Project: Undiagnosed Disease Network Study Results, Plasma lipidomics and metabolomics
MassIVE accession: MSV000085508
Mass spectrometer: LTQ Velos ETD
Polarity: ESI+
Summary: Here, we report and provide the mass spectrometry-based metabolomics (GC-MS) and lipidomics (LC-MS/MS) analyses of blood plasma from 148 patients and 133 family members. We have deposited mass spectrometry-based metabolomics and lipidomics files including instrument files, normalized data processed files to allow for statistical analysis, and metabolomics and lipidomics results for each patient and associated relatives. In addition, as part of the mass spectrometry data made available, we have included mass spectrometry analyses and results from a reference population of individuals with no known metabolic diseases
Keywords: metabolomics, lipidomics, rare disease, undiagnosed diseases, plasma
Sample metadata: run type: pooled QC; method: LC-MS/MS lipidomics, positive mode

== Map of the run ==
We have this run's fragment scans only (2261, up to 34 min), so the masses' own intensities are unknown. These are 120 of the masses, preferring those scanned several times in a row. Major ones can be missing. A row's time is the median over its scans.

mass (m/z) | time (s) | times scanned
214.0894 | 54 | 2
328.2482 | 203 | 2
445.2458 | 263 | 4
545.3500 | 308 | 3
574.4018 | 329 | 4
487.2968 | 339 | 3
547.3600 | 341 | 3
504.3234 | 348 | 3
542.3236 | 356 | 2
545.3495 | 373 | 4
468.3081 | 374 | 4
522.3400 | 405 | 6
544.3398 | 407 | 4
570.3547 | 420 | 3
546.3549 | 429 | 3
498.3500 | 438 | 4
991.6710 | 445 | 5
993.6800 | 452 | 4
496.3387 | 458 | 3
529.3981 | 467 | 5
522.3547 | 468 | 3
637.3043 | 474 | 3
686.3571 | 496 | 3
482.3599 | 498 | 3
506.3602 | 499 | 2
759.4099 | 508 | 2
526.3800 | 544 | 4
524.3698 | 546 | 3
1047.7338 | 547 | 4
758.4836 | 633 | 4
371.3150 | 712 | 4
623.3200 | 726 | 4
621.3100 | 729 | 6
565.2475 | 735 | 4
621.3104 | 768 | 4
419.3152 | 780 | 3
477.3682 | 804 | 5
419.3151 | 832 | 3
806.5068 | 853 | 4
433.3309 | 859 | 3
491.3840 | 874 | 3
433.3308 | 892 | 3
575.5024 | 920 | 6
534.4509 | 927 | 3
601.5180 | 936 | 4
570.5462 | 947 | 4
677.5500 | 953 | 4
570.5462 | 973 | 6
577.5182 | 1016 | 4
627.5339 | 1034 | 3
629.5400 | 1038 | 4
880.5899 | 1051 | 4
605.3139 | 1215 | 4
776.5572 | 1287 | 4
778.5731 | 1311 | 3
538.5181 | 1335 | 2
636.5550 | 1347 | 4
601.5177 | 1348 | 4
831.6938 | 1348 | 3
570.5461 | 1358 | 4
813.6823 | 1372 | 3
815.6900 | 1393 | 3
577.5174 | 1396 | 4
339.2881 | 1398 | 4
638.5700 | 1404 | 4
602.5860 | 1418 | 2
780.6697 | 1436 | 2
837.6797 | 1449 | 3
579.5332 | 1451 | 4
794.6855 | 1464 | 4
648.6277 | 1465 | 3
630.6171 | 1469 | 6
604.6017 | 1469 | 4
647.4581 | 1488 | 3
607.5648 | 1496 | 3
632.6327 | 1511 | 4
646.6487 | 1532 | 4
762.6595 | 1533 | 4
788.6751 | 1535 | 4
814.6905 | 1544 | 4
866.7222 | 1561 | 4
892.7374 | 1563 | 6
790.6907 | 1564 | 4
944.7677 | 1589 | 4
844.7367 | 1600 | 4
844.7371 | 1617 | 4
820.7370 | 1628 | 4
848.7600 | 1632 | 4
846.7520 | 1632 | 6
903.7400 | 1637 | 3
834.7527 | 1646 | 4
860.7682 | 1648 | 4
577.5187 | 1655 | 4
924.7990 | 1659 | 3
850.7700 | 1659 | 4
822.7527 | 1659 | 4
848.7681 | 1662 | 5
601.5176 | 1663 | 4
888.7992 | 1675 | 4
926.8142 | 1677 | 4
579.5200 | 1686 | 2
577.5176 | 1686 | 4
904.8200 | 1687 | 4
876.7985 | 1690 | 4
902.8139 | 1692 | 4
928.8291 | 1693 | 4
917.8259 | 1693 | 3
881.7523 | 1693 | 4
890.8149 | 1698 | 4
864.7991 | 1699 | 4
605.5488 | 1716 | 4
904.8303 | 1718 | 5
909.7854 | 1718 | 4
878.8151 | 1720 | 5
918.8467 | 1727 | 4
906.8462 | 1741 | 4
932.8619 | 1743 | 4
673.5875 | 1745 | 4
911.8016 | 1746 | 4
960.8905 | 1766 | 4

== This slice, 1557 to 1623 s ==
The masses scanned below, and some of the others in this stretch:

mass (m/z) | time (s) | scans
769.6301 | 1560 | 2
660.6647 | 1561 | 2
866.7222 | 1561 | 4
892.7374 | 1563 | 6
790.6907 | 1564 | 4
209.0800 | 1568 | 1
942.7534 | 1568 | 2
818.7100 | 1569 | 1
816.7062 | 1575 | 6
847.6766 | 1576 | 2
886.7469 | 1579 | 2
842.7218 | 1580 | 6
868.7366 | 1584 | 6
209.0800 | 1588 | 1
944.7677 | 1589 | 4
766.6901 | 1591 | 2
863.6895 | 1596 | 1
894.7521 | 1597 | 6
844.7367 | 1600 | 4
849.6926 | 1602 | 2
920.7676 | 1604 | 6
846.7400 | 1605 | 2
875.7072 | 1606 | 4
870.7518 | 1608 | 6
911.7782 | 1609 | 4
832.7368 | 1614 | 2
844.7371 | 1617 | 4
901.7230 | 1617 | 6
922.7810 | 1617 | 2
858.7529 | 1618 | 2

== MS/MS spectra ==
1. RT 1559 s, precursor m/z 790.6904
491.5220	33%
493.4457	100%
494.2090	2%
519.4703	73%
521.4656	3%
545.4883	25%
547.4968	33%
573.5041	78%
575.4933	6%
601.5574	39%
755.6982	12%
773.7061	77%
Ion formula probably C49H92NO6+.

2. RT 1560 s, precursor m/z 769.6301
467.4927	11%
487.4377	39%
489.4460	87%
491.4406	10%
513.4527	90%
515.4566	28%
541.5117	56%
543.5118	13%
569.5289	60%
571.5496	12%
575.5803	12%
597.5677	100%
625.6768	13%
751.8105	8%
The ion is C47H86NaO6+. A better scan would help confirm this.

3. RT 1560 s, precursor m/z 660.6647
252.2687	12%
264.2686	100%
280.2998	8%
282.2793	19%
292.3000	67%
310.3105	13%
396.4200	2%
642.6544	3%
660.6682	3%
[M+H-H2O]+ of Cer 44:1;O2, C44H87NO3 (rule-based lipid annotation).
Assigned peaks: m/z 252.2687 C17H34N+ | m/z 264.2686 C18H34N+ | m/z 280.2998 C19H38N+ | m/z 282.2793 C18H36NO+ | m/z 292.3000 C20H38N+ | m/z 310.3105 C20H40NO+ | m/z 660.6682 C44H86NO2+ precursor

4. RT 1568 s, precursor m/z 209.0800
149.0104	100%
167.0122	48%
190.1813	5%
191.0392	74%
Ion formula probably C11H13O4+. A better scan would help confirm this. Much of the strong signal is not assigned to this ion.

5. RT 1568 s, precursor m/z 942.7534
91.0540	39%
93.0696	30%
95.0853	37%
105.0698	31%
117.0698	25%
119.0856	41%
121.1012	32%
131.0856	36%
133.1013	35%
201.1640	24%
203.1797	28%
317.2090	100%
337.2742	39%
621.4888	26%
triacylglycerol; TG 58:11; C61H96O6; [M+NH4]+.
Assigned peaks: m/z 91.0540 C7H7+ | m/z 93.0696 C7H9+ | m/z 95.0853 C7H11+ | m/z 105.0698 C8H9+ | m/z 117.0698 C9H9+ | m/z 119.0856 C9H11+ | m/z 121.1012 C9H13+ | m/z 131.0856 C10H11+ | m/z 133.1013 C10H13+ | m/z 201.1640 C15H21+ | m/z 203.1797 C15H23+ | m/z 337.2742 C21H37O3+ | m/z 621.4888 C41H65O4+

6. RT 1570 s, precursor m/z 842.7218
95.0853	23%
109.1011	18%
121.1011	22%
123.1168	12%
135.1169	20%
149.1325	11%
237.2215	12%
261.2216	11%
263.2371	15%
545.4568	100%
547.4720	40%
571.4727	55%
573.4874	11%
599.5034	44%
Lipid: TG 50:5 (C53H92O6, [M+NH4]+). Sum composition; the individual chains are not resolved.
Assigned peaks: m/z 95.0853 C7H11+ | m/z 109.1011 C8H13+ | m/z 121.1011 C9H13+ | m/z 123.1168 C9H15+ | m/z 135.1169 C10H15+ | m/z 149.1325 C11H17+ | m/z 237.2215 C16H29O+ | m/z 261.2216 C18H29O+ | m/z 263.2371 C18H31O+ | m/z 545.4568 C35H61O4+ | m/z 547.4720 C35H63O4+ | m/z 571.4727 C37H63O4+ | m/z 573.4874 C37H65O4+ | m/z 599.5034 C39H67O4+

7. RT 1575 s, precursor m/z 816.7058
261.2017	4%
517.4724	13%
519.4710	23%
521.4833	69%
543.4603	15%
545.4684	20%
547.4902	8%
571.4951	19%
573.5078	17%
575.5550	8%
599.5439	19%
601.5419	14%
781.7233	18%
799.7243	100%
Ion formula probably C51H94NO6+.

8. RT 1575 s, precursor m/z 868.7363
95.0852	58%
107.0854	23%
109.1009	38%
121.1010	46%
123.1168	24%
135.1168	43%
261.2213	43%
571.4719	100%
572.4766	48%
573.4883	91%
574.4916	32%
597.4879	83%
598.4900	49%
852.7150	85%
triacylglycerol; TG 52:6; C55H94O6; [M+NH4]+. Only the total of carbons and double bonds is known.
Assigned peaks: m/z 95.0852 C7H11+ | m/z 107.0854 C8H11+ | m/z 109.1009 C8H13+ | m/z 121.1010 C9H13+ | m/z 123.1168 C9H15+ | m/z 135.1168 C10H15+ | m/z 261.2213 C18H29O+ | m/z 571.4719 C37H63O4+ | m/z 573.4883 C37H65O4+ | m/z 597.4879 C39H65O4+

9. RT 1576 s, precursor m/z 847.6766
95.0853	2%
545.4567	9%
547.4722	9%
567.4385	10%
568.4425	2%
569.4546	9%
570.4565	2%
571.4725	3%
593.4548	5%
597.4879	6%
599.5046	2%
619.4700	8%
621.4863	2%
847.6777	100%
Comes out with scan 6, and together they fit one molecule, C53H92O6, as [M+NH4]+ there and [M+Na]+ here. That would make the ion C53H92NaO6+.
Assigned peaks: m/z 95.0853 C7H11+ | m/z 545.4567 C35H61O4+ | m/z 547.4722 C35H63O4+ | m/z 571.4725 C37H63O4+ | m/z 599.5046 C39H67O4+ | m/z 619.4700 C39H64NaO4+ | m/z 847.6777 C53H92NaO6+ precursor

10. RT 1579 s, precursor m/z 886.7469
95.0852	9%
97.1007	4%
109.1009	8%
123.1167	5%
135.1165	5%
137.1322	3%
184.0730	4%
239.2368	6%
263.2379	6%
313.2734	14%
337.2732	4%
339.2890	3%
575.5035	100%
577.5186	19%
C55H100NO7+; most likely C55H96O7 as [M+NH4]+. No structure assigned. Estimated probability 0.89. Class: Glycerolipids.
Assigned peaks: m/z 95.0852 C7H11+ | m/z 109.1009 C8H13+ | m/z 123.1167 C9H15+ | m/z 135.1165 C10H15+ | m/z 239.2368 C16H31O+ | m/z 263.2379 C18H31O+ | m/z 313.2734 C19H37O3+ | m/z 337.2732 C21H37O3+ | m/z 575.5035 C37H67O4+ | m/z 577.5186 C37H69O4+

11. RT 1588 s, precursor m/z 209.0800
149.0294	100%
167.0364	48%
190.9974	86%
Ion formula probably C11H13O4+. A better scan would help confirm this. Much of the strong signal is not assigned to this ion.

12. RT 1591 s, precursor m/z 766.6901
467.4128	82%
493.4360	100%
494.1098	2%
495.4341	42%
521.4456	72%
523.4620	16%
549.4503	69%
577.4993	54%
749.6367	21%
The ion is C47H92NO6+.

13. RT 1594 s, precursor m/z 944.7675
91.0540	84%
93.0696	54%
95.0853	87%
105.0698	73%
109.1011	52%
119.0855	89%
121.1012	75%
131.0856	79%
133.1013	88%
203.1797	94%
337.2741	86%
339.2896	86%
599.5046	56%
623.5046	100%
Level 3: TG 58:10 | C61H98O6 | [M+NH4]+. Only the total of carbons and double bonds is known.
Assigned peaks: m/z 91.0540 C7H7+ | m/z 93.0696 C7H9+ | m/z 95.0853 C7H11+ | m/z 105.0698 C8H9+ | m/z 109.1011 C8H13+ | m/z 119.0855 C9H11+ | m/z 121.1012 C9H13+ | m/z 131.0856 C10H11+ | m/z 133.1013 C10H13+ | m/z 203.1797 C15H23+ | m/z 337.2741 C21H37O3+ | m/z 339.2896 C21H39O3+ | m/z 599.5046 C39H67O4+ | m/z 623.5046 C41H67O4+

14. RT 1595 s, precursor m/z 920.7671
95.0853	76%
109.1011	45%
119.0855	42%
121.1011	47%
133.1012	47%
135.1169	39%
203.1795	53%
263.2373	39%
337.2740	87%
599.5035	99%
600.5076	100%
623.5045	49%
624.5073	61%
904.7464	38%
triacylglycerol; TG 56:8; C59H98O6; [M+NH4]+. Sum composition; the individual chains are not resolved.
Assigned peaks: m/z 95.0853 C7H11+ | m/z 109.1011 C8H13+ | m/z 119.0855 C9H11+ | m/z 121.1011 C9H13+ | m/z 133.1012 C10H13+ | m/z 135.1169 C10H15+ | m/z 203.1795 C15H23+ | m/z 263.2373 C18H31O+ | m/z 337.2740 C21H37O3+ | m/z 599.5035 C39H67O4+ | m/z 623.5045 C41H67O4+

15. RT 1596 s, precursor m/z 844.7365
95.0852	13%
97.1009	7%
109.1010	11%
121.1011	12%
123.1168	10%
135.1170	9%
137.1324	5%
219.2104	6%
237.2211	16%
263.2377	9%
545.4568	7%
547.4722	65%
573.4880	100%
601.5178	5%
Level 3: TG 50:4 | C53H94O6 | [M+NH4]+.
Assigned peaks: m/z 95.0852 C7H11+ | m/z 97.1009 C7H13+ | m/z 109.1010 C8H13+ | m/z 121.1011 C9H13+ | m/z 123.1168 C9H15+ | m/z 135.1170 C10H15+ | m/z 137.1324 C10H17+ | m/z 219.2104 C16H27+ | m/z 237.2211 C16H29O+ | m/z 263.2377 C18H31O+ | m/z 545.4568 C35H61O4+ | m/z 547.4722 C35H63O4+ | m/z 573.4880 C37H65O4+ | m/z 601.5178 C39H69O4+

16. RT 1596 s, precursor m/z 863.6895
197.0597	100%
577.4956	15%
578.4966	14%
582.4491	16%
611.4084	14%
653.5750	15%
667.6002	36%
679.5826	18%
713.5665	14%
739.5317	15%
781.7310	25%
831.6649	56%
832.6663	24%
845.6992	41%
Ion formula probably C59H91O4+. Estimated probability 0.79.
Assigned peaks: m/z 197.0597 C13H9O2+ | m/z 577.4956 C40H65O2+ | m/z 611.4084 C41H55O4+ | m/z 667.6002 C45H79O3+ | m/z 679.5826 C49H75O+ | m/z 831.6649 C58H87O3+ (CH4O lost)

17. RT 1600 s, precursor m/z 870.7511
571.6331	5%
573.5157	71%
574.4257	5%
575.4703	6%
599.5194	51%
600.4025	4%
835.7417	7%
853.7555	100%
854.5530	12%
Ion formula probably C55H100NO6+.

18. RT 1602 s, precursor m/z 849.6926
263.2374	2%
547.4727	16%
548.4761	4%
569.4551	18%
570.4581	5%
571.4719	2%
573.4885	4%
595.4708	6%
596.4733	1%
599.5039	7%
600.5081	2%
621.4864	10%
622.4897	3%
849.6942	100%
Comes out with scan 15, and the two masses fit one molecule, C53H94O6, as [M+NH4]+ there and [M+Na]+ here. The ion is then C53H94NaO6+.
Assigned peaks: m/z 263.2374 C18H31O+ | m/z 547.4727 C35H63O4+ | m/z 573.4885 C37H65O4+ | m/z 599.5039 C39H67O4+ | m/z 621.4864 C39H66NaO4+ | m/z 849.6942 C53H94NaO6+ precursor

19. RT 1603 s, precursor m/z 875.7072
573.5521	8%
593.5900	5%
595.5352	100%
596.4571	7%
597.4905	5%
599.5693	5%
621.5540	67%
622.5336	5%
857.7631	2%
The ion is C55H96NaO6+. A better scan would help confirm this.

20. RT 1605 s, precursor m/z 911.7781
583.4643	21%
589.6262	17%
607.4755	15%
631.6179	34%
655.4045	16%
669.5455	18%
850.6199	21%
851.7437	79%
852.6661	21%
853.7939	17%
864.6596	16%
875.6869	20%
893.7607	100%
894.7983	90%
Ion formula probably C57H103N2O6+. Another ion of the same compound would help confirm this.

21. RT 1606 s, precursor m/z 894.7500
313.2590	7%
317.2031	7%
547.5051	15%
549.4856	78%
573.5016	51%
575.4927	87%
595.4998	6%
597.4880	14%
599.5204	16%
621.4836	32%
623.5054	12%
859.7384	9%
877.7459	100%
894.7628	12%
The ion is C57H100NO6+. Estimated probability 0.97. Class: Glycerolipids. A better scan would help confirm this.
Assigned peaks: m/z 549.4856 C35H65O4+ | m/z 573.5016 C41H65O+ | m/z 575.4927 C36H65NO4+• | m/z 597.4880 C39H65O4+ | m/z 623.5054 C41H67O4+ | m/z 894.7628 C57H100NO6+ precursor

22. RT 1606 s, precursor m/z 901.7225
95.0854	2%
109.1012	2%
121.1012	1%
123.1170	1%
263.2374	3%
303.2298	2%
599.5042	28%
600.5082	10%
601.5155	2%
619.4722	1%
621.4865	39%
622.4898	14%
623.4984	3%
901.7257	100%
Ion formula probably C57H98NaO6+.
Assigned peaks: m/z 95.0854 C7H11+ | m/z 109.1012 C8H13+ | m/z 263.2374 C18H31O+ | m/z 303.2298 C18H32NaO2+ | m/z 599.5042 C39H67O4+ | m/z 601.5155 C37H70NaO4+ | m/z 623.4984 C39H68NaO4+ | m/z 901.7257 C57H98NaO6+ precursor

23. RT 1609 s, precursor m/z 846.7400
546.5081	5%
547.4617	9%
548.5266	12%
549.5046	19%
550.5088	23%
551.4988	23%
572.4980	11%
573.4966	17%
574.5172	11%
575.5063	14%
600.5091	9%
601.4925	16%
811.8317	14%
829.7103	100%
Ion formula probably C53H98NO6+. The selected precursor is its M+2 isotope peak.

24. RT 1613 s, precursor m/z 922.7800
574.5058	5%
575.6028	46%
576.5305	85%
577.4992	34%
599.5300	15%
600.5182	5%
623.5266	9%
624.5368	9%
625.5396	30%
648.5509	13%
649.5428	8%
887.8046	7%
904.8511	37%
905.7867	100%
The ion is C59H104NO6+. A better scan would help confirm this.

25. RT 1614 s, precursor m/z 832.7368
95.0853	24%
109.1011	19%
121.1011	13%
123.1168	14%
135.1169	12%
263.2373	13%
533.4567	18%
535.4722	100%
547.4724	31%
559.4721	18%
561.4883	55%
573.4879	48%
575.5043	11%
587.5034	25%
Level 3: TG 49:3 | C52H94O6 | [M+NH4]+. Only the total of carbons and double bonds is known.
Assigned peaks: m/z 95.0853 C7H11+ | m/z 109.1011 C8H13+ | m/z 121.1011 C9H13+ | m/z 123.1168 C9H15+ | m/z 135.1169 C10H15+ | m/z 263.2373 C18H31O+ | m/z 533.4567 C34H61O4+ | m/z 535.4722 C34H63O4+ | m/z 547.4724 C35H63O4+ | m/z 559.4721 C36H63O4+ | m/z 561.4883 C36H65O4+ | m/z 573.4879 C37H65O4+ | m/z 575.5043 C37H67O4+ | m/z 587.5034 C38H67O4+

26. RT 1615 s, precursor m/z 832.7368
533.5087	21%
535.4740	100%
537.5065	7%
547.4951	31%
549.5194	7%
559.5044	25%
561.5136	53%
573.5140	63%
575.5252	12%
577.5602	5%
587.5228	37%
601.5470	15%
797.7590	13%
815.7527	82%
The ion is C52H98NO6+. Estimated probability 0.97. Class: Glycerolipids. A better scan would help confirm this.
Assigned peaks: m/z 535.4740 C34H63O4+ | m/z 561.5136 C36H67NO3+• | m/z 573.5140 C37H67NO3+• | m/z 575.5252 C34H71O6+ | m/z 587.5228 C35H71O6+

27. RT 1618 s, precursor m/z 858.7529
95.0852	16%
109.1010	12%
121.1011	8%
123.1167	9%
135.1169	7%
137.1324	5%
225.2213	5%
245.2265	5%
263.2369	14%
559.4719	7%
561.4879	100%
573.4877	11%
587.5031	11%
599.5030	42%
triacylglycerol; TG 51:4; C54H96O6; [M+NH4]+. Sum composition; the individual chains are not resolved.
Assigned peaks: m/z 95.0852 C7H11+ | m/z 109.1010 C8H13+ | m/z 121.1011 C9H13+ | m/z 123.1167 C9H15+ | m/z 135.1169 C10H15+ | m/z 137.1324 C10H17+ | m/z 225.2213 C15H29O+ | m/z 245.2265 C18H29+ | m/z 263.2369 C18H31O+ | m/z 559.4719 C36H63O4+ | m/z 561.4879 C36H65O4+ | m/z 573.4877 C37H65O4+ | m/z 587.5031 C38H67O4+ | m/z 599.5030 C39H67O4+

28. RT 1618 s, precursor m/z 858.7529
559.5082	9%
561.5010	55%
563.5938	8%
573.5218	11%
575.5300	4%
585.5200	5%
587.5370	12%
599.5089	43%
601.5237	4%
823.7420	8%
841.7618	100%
Ion formula probably C54H100NO6+. A better scan would help confirm this.

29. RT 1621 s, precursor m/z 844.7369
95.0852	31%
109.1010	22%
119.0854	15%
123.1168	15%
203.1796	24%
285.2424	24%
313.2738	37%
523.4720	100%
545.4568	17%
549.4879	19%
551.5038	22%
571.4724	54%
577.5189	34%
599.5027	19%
[M+NH4]+ of TG 50:4, C53H94O6 (rule-based lipid annotation). Sum composition; the individual chains are not resolved.
Assigned peaks: m/z 95.0852 C7H11+ | m/z 109.1010 C8H13+ | m/z 119.0854 C9H11+ | m/z 123.1168 C9H15+ | m/z 203.1796 C15H23+ | m/z 285.2424 C17H33O3+ | m/z 313.2738 C19H37O3+ | m/z 523.4720 C33H63O4+ | m/z 545.4568 C35H61O4+ | m/z 549.4879 C35H65O4+ | m/z 551.5038 C35H67O4+ | m/z 571.4724 C37H63O4+ | m/z 577.5189 C37H69O4+ | m/z 599.5027 C39H67O4+

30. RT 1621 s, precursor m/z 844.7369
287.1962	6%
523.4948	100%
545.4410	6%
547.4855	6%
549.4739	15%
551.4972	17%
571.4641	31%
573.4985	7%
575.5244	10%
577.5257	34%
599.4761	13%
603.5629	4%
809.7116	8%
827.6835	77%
The ion is C53H98NO6+.

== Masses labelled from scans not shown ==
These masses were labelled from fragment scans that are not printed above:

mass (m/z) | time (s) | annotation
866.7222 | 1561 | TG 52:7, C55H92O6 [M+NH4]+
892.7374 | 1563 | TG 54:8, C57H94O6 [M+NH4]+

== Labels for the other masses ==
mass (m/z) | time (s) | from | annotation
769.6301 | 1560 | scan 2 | probably C47H86NaO6+
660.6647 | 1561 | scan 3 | Cer 44:1;O2, C44H87NO3 [M+H-H2O]+
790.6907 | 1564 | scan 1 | tentatively C49H92NO6+
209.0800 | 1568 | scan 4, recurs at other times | tentatively C11H13O4+ (the spectrum may be mixed) (perhaps background, or a peak's tail)
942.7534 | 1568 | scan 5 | TG 58:11, C61H96O6 [M+NH4]+
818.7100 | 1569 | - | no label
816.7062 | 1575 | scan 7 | tentatively C51H94NO6+
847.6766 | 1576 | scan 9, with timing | probably [M+Na]+ of the molecule that gives 842.7218 (TG 50:5)
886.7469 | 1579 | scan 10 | probably C55H96O7 [M+NH4]+
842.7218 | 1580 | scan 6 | TG 50:5, C53H92O6 [M+NH4]+
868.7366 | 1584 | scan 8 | TG 52:6, C55H94O6 [M+NH4]+
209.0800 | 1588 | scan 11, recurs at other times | tentatively C11H13O4+ (the spectrum may be mixed) (perhaps background, or a peak's tail)
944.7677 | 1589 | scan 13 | TG 58:10, C61H98O6 [M+NH4]+
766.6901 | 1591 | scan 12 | probably C47H92NO6+
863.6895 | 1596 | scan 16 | tentatively C59H91O4+
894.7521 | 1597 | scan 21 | probably C57H100NO6+
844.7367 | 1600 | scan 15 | TG 50:4, C53H94O6 [M+NH4]+
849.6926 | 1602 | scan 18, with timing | probably [M+Na]+ of the molecule that gives 844.7367 (TG 50:4)
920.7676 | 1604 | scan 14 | TG 56:8, C59H98O6 [M+NH4]+
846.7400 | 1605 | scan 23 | perhaps an isotope peak of C53H98NO6+
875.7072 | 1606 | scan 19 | probably C55H96NaO6+
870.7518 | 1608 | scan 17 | tentatively C55H100NO6+
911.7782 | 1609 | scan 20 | tentatively C57H103N2O6+
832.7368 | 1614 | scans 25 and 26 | TG 49:3, C52H94O6 [M+NH4]+
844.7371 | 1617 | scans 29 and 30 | TG 50:4, C53H94O6 [M+NH4]+
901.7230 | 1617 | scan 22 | tentatively C57H98NaO6+
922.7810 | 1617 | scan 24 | probably C59H104NO6+
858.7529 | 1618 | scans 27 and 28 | TG 51:4, C54H96O6 [M+NH4]+

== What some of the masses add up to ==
- At 1580 s, 2 masses probably come from one molecule, TG 50:5 (C53H92O6): 842.7218 [M+NH4]+ and 847.6766 [M+Na]+.
- At 1600 s, 2 masses probably come from one molecule, TG 50:4 (C53H94O6): 844.7367 [M+NH4]+ and 849.6926 [M+Na]+.